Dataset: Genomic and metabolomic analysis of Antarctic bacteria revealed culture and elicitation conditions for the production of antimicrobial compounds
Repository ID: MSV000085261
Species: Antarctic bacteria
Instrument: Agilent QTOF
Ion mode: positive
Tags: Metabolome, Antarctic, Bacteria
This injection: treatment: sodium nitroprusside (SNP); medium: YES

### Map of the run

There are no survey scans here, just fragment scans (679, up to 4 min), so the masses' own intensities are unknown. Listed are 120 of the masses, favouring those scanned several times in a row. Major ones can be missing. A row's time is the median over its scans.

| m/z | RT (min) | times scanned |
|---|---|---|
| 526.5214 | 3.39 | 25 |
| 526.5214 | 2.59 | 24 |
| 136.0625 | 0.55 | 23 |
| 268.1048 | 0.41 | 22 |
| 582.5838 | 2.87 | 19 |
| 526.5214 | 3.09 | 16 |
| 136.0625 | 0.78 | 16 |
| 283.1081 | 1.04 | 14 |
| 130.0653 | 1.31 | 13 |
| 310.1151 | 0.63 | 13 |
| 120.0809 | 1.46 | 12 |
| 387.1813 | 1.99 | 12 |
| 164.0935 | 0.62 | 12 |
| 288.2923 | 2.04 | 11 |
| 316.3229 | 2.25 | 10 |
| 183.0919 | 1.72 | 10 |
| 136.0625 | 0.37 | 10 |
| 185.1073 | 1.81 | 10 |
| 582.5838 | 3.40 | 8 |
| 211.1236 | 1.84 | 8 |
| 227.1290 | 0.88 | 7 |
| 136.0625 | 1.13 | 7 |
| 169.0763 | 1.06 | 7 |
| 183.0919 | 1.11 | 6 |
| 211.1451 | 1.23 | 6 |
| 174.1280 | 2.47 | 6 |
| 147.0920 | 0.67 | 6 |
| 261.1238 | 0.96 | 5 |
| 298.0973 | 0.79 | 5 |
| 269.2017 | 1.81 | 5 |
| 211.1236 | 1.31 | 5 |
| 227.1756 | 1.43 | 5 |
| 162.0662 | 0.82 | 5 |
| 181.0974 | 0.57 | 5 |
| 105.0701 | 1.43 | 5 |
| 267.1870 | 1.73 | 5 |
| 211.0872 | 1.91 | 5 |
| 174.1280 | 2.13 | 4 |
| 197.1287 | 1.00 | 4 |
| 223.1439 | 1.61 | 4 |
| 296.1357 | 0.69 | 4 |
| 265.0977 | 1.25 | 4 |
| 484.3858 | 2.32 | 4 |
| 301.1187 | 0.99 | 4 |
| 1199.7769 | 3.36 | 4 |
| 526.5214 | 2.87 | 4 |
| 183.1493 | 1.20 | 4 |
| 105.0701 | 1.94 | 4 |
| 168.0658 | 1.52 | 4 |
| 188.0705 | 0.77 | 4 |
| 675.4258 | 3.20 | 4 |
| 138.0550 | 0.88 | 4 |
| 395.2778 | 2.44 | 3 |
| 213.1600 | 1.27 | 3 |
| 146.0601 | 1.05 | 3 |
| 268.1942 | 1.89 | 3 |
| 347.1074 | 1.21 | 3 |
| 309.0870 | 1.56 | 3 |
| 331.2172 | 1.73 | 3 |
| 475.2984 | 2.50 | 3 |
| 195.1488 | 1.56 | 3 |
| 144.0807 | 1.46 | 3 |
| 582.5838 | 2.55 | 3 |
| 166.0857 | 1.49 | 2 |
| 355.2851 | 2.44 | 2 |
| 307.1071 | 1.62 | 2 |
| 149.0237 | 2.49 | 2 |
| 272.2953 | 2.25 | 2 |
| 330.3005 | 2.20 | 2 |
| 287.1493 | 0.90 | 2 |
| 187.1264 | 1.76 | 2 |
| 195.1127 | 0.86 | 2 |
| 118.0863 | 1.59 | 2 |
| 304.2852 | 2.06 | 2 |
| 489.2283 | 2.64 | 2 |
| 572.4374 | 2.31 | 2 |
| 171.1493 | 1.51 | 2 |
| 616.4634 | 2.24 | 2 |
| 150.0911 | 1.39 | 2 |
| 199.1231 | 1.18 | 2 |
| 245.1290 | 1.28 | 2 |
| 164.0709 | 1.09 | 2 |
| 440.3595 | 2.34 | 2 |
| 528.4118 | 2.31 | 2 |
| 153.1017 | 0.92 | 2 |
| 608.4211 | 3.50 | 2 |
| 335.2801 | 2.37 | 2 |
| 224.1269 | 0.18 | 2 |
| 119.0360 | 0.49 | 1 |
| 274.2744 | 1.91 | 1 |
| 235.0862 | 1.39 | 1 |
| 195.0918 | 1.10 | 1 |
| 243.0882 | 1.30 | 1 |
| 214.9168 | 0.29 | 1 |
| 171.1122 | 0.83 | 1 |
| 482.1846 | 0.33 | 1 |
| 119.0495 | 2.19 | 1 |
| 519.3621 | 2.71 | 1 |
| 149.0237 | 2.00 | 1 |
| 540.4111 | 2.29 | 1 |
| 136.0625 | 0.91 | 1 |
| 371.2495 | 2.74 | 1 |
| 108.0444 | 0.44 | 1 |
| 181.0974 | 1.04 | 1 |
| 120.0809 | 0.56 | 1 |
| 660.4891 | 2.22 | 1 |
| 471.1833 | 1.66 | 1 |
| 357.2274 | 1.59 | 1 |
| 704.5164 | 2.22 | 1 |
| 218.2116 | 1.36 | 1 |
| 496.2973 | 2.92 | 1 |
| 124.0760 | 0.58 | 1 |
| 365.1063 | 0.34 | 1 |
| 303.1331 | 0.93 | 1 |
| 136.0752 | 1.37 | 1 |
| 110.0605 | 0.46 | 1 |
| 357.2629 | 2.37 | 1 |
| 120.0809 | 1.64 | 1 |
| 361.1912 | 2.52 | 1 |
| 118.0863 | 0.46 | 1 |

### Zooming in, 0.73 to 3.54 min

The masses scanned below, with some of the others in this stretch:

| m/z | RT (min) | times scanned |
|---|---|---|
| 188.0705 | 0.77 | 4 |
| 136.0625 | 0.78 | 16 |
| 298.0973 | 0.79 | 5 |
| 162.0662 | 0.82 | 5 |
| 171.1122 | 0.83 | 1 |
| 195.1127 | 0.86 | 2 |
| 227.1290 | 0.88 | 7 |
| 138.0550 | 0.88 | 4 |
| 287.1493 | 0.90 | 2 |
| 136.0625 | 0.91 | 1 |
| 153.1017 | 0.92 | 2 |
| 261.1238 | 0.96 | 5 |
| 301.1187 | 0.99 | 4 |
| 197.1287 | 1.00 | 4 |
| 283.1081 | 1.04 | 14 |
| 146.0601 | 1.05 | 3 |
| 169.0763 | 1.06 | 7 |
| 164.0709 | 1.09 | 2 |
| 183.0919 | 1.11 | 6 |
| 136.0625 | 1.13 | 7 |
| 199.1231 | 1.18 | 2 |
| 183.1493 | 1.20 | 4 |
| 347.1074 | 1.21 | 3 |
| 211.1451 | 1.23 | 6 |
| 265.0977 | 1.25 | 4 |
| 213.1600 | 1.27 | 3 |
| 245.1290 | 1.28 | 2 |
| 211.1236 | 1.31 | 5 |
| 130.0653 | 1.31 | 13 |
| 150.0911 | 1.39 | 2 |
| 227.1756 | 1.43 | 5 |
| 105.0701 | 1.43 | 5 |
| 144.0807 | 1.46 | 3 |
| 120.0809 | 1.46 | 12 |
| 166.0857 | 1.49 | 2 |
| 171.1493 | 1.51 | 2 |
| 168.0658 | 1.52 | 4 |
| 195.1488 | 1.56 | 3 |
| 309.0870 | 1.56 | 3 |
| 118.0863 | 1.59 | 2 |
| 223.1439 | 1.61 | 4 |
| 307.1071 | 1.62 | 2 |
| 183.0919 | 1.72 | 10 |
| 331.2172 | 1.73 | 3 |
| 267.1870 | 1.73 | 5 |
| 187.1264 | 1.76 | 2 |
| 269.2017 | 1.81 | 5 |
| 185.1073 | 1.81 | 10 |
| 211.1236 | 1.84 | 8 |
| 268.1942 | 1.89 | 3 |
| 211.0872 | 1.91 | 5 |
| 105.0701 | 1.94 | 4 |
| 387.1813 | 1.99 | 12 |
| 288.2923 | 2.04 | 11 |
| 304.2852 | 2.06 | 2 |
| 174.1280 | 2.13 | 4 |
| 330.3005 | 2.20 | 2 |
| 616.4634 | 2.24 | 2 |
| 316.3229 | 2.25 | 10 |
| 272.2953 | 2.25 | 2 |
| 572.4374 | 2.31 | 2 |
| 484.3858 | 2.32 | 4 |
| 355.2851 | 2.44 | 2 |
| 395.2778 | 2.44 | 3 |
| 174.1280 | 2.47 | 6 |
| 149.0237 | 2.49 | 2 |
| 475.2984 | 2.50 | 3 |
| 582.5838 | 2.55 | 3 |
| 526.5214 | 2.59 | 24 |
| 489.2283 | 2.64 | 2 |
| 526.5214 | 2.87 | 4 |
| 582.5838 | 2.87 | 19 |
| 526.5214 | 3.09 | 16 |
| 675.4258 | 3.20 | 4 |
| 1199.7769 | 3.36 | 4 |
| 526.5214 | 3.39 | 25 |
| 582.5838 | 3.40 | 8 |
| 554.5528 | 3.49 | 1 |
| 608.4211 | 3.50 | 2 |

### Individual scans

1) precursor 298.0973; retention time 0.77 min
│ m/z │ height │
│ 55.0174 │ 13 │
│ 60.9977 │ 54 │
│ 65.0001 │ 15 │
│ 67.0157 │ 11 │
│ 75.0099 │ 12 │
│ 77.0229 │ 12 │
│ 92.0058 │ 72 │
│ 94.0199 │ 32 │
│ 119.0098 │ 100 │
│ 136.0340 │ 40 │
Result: Likely formula C11H15N5O3S ([M+H]+, ion C11H16N5O3S+). A better scan would help confirm this.
Chance of each structure for C11H15N5O3S [M+H]+: 5'-methylthioadenosine, CSCC1OC(n2cnc3c(N)ncnc32)C(O)C1O: 43%; not listed: 57%
Fragment ions: m/z 55.0174 C3H3O+; m/z 77.0229 C2H5O3+

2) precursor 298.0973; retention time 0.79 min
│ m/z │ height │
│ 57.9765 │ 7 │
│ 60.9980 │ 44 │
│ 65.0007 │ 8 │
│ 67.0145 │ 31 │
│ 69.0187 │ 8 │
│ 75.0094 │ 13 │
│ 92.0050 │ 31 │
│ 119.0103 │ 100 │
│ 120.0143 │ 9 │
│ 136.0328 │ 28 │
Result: Likely formula C11H15N5O3S ([M+H]+, ion C11H16N5O3S+). A better scan would help confirm this.
Chance of each structure for C11H15N5O3S [M+H]+: 5'-methylthioadenosine, CSCC1OC(n2cnc3c(N)ncnc32)C(O)C1O: 43%; not listed: 57%
Fragment ions: m/z 65.0007 C4HO+

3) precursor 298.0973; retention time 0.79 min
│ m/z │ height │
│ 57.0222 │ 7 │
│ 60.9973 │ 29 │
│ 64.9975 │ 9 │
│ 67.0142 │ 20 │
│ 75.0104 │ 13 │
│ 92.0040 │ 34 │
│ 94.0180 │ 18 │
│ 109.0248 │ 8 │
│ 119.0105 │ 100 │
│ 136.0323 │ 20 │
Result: Likely 5'-methylthioadenosine, CSCC1OC(n2cnc3c(N)ncnc32)C(O)C1O (C11H15N5O3S, [M+H]+). A better scan would help confirm this.
Chance of each structure for C11H15N5O3S [M+H]+: 5'-methylthioadenosine, CSCC1OC(n2cnc3c(N)ncnc32)C(O)C1O: 76%; not listed: 24%

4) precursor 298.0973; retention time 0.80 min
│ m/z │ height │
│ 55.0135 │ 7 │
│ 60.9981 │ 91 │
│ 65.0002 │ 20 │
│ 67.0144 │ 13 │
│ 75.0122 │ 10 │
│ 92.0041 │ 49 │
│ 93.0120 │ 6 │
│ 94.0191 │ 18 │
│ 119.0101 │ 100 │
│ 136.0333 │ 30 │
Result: Likely formula C11H15N5O3S ([M+H]+, ion C11H16N5O3S+). A better scan would help confirm this.
Chance of each structure for C11H15N5O3S [M+H]+: 5'-methylthioadenosine, CSCC1OC(n2cnc3c(N)ncnc32)C(O)C1O: 43%; not listed: 57%

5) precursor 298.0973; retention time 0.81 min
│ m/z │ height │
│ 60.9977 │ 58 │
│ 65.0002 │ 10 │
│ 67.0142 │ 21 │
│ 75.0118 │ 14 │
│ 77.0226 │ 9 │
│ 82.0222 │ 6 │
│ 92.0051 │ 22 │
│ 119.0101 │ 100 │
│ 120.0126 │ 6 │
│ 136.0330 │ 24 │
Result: Likely formula C11H15N5O3S ([M+H]+, ion C11H16N5O3S+). A better scan would help confirm this.
Chance of each structure for C11H15N5O3S [M+H]+: 5'-methylthioadenosine, CSCC1OC(n2cnc3c(N)ncnc32)C(O)C1O: 43%; not listed: 57%
Fragment ions: m/z 77.0226 C2H5O3+

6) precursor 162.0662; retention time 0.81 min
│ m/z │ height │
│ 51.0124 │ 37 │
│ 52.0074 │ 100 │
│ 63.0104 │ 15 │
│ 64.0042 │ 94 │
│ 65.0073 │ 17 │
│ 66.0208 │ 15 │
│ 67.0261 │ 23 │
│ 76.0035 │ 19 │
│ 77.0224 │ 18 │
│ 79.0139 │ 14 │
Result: Best ion formula, uncertain: C8H8N3O+. A better scan would help confirm this. Much of the strong signal is not assigned to this ion.

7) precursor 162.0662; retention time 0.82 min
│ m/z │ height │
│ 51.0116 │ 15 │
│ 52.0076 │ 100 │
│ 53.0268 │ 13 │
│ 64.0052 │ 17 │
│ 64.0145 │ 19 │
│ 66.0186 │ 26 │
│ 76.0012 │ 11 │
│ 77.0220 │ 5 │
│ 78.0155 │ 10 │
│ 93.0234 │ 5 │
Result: Best ion formula, uncertain: C8H8N3O+. A better scan would help confirm this. Much of the strong signal is not assigned to this ion.

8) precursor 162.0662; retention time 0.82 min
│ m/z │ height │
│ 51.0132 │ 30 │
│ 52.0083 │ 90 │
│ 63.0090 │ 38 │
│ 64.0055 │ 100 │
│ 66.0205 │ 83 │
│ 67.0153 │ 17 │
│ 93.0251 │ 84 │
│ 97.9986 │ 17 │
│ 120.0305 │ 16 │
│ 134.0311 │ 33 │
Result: Composition C8H8N3O+; not identified further. A better scan would help confirm this. Much of the strong signal is not assigned to this ion.

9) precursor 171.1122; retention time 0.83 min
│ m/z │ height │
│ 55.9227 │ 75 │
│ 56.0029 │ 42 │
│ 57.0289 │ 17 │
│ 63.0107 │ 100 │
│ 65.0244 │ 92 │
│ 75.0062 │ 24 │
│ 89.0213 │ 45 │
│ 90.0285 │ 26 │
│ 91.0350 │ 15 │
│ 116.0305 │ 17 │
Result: Best ion formula, uncertain: C8H15N2O2+. A better scan would help confirm this. Much of the strong signal is not assigned to this ion.

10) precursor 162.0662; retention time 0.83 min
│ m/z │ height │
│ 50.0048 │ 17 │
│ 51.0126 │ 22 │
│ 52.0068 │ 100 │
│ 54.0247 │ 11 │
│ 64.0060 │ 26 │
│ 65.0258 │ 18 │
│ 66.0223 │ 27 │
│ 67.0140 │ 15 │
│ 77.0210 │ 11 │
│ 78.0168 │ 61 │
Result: Likely formula C8H7N3O ([M+H]+, ion C8H8N3O+). A better scan would help confirm this.

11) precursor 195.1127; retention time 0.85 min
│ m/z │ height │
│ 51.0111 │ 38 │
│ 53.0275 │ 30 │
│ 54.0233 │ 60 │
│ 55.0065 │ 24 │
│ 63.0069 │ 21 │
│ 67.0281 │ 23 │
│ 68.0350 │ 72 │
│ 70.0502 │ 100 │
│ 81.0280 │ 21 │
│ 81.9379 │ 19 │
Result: Best ion formula, uncertain: C10H15N2O2+. A better scan would help confirm this. Much of the strong signal is not assigned to this ion.

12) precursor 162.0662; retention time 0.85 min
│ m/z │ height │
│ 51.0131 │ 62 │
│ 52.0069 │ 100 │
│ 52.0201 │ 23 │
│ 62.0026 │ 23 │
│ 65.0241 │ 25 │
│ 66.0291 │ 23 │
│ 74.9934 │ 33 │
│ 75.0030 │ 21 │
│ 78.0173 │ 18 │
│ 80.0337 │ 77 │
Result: Composition C8H8N3O+; not identified further. A better scan would help confirm this. Much of the strong signal is not assigned to this ion.

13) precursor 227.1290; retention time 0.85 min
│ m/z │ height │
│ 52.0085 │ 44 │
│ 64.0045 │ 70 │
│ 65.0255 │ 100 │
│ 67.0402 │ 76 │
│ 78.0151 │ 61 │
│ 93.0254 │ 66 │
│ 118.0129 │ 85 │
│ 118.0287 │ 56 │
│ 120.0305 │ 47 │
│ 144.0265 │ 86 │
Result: Not annotated.

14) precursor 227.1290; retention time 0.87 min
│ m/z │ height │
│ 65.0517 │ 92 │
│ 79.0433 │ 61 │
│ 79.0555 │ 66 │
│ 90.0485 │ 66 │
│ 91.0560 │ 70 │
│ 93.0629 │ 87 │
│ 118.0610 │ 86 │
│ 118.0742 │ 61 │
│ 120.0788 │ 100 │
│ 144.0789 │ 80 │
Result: By mass alone: 79.0555 C6H7+.

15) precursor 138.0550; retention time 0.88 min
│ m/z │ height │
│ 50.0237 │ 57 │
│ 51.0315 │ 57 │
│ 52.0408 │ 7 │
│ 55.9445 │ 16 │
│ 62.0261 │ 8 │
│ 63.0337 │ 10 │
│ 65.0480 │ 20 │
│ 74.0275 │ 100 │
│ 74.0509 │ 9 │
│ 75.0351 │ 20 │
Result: Composition C7H8NO2+; not identified further. Much of the strong signal is not assigned to this ion.

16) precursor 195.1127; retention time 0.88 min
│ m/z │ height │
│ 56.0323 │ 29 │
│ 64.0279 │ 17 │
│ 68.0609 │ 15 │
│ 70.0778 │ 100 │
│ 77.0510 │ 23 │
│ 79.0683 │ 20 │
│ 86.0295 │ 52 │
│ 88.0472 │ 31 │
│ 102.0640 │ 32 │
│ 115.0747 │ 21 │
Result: Best ion formula, uncertain: C10H15N2O2+. A better scan would help confirm this. Much of the strong signal is not assigned to this ion.

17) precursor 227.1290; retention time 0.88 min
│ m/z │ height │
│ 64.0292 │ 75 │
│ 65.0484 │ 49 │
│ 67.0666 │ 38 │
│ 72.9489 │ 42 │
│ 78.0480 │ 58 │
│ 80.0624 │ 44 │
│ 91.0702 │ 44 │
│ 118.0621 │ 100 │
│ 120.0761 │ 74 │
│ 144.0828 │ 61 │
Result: Unassigned.

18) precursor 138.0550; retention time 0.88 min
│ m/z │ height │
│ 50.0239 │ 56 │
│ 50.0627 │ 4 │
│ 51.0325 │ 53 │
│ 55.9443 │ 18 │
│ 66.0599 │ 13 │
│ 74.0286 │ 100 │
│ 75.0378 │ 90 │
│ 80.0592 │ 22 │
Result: Composition C7H8NO2+; not identified further. Much of the strong signal is not assigned to this ion.

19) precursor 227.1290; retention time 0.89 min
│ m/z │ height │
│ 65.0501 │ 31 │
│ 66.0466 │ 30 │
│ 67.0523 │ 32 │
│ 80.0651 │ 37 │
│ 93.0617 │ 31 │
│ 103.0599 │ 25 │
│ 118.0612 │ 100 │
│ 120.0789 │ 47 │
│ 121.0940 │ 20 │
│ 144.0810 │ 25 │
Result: By mass alone: 144.0810 C10H10N+.

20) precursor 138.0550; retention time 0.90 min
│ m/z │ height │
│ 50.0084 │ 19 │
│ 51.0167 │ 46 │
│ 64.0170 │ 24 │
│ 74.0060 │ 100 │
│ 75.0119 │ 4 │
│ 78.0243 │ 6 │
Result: Best ion formula, uncertain: C7H8NO2+. A better scan would help confirm this. Much of the strong signal is not assigned to this ion.

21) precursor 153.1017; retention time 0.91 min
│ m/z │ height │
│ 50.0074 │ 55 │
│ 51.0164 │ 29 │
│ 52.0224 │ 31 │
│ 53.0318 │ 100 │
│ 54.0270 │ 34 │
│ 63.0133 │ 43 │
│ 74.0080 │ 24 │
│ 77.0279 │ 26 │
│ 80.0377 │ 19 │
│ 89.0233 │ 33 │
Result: Best ion formula, uncertain: C8H13N2O+. This ion alone may not settle the call. Much of the strong signal is not assigned to this ion.

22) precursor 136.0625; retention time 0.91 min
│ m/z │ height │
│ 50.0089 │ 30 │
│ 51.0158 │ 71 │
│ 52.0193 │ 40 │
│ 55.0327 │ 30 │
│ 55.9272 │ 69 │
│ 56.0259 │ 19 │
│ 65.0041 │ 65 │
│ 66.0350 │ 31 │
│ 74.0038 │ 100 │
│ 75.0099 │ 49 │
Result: Best ion formula, uncertain: C5H6N5+. A better scan would help confirm this. Much of the strong signal is not assigned to this ion.

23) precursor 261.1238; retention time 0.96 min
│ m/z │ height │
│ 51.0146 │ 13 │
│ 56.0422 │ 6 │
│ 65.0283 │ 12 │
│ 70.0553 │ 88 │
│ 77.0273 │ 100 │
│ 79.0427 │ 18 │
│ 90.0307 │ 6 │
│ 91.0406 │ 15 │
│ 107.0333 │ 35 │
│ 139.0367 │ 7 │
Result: Composition C14H17N2O3+; not identified further. A better scan would help confirm this. Much of the strong signal is not assigned to this ion.

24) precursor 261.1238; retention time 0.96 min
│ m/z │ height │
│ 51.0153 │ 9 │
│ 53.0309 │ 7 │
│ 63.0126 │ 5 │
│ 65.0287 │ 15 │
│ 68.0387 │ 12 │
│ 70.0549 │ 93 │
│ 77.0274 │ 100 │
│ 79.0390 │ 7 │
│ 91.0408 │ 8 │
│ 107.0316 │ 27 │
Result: Composition C14H17N2O3+; not identified further. A better scan would help confirm this. Much of the strong signal is not assigned to this ion.

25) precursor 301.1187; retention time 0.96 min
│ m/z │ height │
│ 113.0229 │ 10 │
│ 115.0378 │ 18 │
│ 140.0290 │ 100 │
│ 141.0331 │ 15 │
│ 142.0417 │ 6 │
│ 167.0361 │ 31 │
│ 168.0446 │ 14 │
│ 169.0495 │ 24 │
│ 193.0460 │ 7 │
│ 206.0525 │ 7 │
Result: Composition C16H17N2O4+; not identified further. A better scan would help confirm this.

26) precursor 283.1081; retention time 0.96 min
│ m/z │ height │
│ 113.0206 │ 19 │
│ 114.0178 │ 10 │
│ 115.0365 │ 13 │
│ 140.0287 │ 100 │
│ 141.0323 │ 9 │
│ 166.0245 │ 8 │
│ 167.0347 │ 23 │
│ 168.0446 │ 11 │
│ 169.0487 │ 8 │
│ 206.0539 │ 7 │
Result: Composition C16H15N2O3+; not identified further. A better scan would help confirm this. Much of the strong signal is not assigned to this ion.

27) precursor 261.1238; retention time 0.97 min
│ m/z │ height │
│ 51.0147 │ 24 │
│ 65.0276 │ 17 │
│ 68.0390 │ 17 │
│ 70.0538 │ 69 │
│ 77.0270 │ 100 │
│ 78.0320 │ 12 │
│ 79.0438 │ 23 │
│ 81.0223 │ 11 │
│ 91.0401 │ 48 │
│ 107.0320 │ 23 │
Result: Likely formula C14H16N2O3 ([M+H]+, ion C14H17N2O3+). A better scan would help confirm this.
Fragment ions: m/z 91.0401 C3H7O3+

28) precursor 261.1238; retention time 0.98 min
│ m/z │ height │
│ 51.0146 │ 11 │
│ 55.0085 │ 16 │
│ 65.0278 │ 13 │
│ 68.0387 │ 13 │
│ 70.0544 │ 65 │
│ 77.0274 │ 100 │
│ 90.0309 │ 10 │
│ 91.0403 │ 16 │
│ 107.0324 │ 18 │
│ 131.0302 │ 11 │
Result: Best ion formula, uncertain: C14H17N2O3+. A better scan would help confirm this. Much of the strong signal is not assigned to this ion.

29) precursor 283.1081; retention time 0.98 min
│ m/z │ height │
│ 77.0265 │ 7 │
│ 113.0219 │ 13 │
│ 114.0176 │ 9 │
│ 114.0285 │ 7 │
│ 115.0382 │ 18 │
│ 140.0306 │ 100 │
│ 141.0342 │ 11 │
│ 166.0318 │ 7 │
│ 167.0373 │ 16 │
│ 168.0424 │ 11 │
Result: Composition C16H15N2O3+; not identified further. A better scan would help confirm this. Much of the strong signal is not assigned to this ion.

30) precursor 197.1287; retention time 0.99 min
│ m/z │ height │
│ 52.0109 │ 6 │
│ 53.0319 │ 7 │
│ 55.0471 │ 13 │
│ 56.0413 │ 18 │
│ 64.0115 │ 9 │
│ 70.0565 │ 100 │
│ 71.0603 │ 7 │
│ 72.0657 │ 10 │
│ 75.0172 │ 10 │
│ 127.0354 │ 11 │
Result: Composition C10H17N2O2+; not identified further. A better scan would help confirm this. Much of the strong signal is not assigned to this ion.

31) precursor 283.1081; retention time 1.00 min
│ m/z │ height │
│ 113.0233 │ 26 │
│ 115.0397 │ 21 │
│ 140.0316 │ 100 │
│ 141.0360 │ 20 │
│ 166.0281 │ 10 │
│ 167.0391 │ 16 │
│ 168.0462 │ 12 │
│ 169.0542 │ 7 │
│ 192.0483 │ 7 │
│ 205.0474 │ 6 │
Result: Composition C16H15N2O3+; not identified further. A better scan would help confirm this. Much of the strong signal is not assigned to this ion.

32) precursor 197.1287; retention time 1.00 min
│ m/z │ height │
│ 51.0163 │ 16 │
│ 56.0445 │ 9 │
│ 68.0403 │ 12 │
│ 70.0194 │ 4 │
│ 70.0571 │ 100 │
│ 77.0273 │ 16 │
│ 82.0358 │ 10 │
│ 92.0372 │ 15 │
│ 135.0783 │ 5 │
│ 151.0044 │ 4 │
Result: Best ion formula, uncertain: C10H17N2O2+. A better scan would help confirm this. Much of the strong signal is not assigned to this ion.

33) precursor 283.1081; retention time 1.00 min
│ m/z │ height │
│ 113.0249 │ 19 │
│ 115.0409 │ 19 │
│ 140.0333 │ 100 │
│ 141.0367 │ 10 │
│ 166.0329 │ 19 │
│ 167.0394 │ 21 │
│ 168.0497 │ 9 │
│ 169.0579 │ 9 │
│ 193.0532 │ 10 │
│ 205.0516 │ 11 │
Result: Likely formula C16H14N2O3 ([M+H]+, ion C16H15N2O3+). Class: Harmala alkaloids. A better scan would help confirm this.
Fragment ions: m/z 140.0333 C6H6NO3+

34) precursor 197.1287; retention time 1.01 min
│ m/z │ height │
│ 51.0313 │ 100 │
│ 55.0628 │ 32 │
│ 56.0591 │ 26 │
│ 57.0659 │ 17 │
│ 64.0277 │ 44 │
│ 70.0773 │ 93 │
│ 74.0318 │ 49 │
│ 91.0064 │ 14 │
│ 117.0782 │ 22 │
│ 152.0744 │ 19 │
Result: Best ion formula, uncertain: C10H17N2O2+. A better scan would help confirm this.

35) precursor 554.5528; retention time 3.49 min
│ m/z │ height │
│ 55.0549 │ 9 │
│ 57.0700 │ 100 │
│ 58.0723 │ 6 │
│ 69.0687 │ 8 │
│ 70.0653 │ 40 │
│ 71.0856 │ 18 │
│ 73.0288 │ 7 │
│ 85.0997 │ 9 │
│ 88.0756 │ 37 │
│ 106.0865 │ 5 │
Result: Best ion formula, uncertain: C35H72NO3+.
Fragment ions: m/z 55.0549 C4H7+; m/z 57.0700 C4H9+; m/z 69.0687 C5H9+; m/z 71.0856 C5H11+; m/z 73.0288 C3H5O2+; m/z 85.0997 C6H13+

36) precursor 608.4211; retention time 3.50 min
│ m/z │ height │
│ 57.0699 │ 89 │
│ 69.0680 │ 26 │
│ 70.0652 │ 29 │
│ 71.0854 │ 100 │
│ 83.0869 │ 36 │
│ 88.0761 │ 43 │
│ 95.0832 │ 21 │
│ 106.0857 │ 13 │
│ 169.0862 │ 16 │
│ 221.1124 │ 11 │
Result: By mass alone: 106.0857 C4H12NO2+, 88.0761 C4H10NO+, 83.0869 C6H11+, 71.0854 C5H11+, 70.0652 C4H8N+, 57.0699 C4H9+. Commonly read as 70.0652 (proline immonium), though other structures fit.

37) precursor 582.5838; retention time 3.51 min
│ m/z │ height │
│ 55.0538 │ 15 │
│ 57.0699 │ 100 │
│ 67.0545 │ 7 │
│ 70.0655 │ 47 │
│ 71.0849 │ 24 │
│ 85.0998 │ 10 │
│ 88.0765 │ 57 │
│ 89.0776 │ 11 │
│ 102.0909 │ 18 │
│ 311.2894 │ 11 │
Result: By mass alone: 88.0765 C4H10NO+, 85.0998 C6H13+, 71.0849 C5H11+, 70.0655 C4H8N+, 67.0545 C5H7+, 57.0699 C4H9+, 55.0538 C4H7+. Commonly read as 70.0655 (proline immonium), though other structures fit. Candidate ion formulas, none certain: C37H76NO3+ 0.44.

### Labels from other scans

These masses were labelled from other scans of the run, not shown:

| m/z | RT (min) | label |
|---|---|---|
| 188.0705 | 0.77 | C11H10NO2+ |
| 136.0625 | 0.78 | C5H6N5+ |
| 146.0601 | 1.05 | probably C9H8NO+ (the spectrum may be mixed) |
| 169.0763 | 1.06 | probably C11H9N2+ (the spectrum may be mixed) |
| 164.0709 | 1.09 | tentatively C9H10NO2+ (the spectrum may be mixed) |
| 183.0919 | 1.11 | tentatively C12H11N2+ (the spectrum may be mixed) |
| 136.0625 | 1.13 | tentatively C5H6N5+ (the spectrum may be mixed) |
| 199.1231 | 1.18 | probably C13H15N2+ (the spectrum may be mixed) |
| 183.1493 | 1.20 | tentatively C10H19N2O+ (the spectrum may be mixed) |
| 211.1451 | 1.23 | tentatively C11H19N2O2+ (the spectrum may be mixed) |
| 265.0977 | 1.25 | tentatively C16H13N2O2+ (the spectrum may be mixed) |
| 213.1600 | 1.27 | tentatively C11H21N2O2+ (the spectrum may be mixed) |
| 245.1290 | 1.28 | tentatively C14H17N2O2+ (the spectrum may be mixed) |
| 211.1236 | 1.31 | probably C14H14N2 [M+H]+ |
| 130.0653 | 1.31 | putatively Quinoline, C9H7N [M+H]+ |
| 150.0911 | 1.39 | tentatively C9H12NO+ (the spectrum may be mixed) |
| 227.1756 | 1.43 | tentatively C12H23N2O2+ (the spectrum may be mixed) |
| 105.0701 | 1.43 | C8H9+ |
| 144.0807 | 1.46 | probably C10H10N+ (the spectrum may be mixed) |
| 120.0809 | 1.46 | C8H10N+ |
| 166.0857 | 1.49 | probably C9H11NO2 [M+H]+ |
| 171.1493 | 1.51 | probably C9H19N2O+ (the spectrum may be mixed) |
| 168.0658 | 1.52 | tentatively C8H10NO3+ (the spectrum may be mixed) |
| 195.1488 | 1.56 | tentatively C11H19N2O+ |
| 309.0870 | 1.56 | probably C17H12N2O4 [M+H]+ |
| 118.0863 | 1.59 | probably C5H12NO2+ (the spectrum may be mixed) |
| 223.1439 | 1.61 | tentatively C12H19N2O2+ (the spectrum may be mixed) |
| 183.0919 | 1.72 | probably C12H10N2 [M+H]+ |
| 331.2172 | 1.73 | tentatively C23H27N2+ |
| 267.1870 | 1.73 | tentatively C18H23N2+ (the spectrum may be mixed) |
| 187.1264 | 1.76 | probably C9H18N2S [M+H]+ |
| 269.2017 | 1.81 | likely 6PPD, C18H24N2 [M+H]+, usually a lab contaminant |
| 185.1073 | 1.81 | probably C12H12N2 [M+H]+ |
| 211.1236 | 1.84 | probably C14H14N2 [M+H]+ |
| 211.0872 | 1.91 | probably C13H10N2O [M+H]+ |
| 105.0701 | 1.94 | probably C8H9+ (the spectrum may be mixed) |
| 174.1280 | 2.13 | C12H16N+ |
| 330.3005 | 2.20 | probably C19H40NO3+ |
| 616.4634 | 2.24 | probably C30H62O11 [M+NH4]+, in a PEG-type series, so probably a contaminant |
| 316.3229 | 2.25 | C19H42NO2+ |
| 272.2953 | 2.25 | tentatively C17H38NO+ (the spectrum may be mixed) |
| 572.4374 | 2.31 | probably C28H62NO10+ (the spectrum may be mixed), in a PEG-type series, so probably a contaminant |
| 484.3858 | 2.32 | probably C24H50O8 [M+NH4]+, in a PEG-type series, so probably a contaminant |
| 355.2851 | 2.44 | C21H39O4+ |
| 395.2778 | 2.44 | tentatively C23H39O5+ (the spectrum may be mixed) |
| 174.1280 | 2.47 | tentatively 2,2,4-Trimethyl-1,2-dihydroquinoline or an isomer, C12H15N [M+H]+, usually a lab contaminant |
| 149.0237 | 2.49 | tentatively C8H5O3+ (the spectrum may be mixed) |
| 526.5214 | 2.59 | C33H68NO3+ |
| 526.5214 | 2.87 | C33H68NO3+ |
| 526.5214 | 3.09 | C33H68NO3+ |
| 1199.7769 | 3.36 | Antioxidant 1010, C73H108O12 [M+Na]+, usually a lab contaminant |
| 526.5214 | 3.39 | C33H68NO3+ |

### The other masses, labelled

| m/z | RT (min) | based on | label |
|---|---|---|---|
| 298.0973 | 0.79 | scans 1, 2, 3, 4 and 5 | likely 5'-methylthioadenosine, C11H15N5O3S [M+H]+ |
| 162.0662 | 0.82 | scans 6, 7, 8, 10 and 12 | probably C8H7N3O [M+H]+ |
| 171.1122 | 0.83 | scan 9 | tentatively C8H15N2O2+ (the spectrum may be mixed) |
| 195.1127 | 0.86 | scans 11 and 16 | tentatively C10H15N2O2+ (the spectrum may be mixed) |
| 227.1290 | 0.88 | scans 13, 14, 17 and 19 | unassigned |
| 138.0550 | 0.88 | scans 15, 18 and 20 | probably C7H8NO2+ (the spectrum may be mixed) |
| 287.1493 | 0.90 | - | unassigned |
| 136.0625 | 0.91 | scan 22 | tentatively C5H6N5+ (the spectrum may be mixed) |
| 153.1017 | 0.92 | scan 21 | tentatively C8H13N2O+ (the spectrum may be mixed) |
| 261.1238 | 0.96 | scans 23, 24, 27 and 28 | probably C14H16N2O3 [M+H]+ |
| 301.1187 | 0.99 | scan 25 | probably C16H17N2O4+ |
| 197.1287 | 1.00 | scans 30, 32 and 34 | probably C10H17N2O2+ (the spectrum may be mixed) |
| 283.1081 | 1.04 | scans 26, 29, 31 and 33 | probably C16H14N2O3 [M+H]+ |
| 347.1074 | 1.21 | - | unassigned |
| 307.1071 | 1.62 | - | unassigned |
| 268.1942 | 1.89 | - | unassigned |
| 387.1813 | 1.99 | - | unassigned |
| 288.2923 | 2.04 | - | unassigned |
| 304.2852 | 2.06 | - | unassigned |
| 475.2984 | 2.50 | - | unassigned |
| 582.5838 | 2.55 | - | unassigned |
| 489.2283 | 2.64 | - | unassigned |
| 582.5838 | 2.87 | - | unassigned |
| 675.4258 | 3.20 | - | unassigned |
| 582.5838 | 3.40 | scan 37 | unassigned |
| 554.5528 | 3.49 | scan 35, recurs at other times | tentatively C35H72NO3+ (perhaps background, or a peak's tail) |
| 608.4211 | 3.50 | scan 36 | unassigned |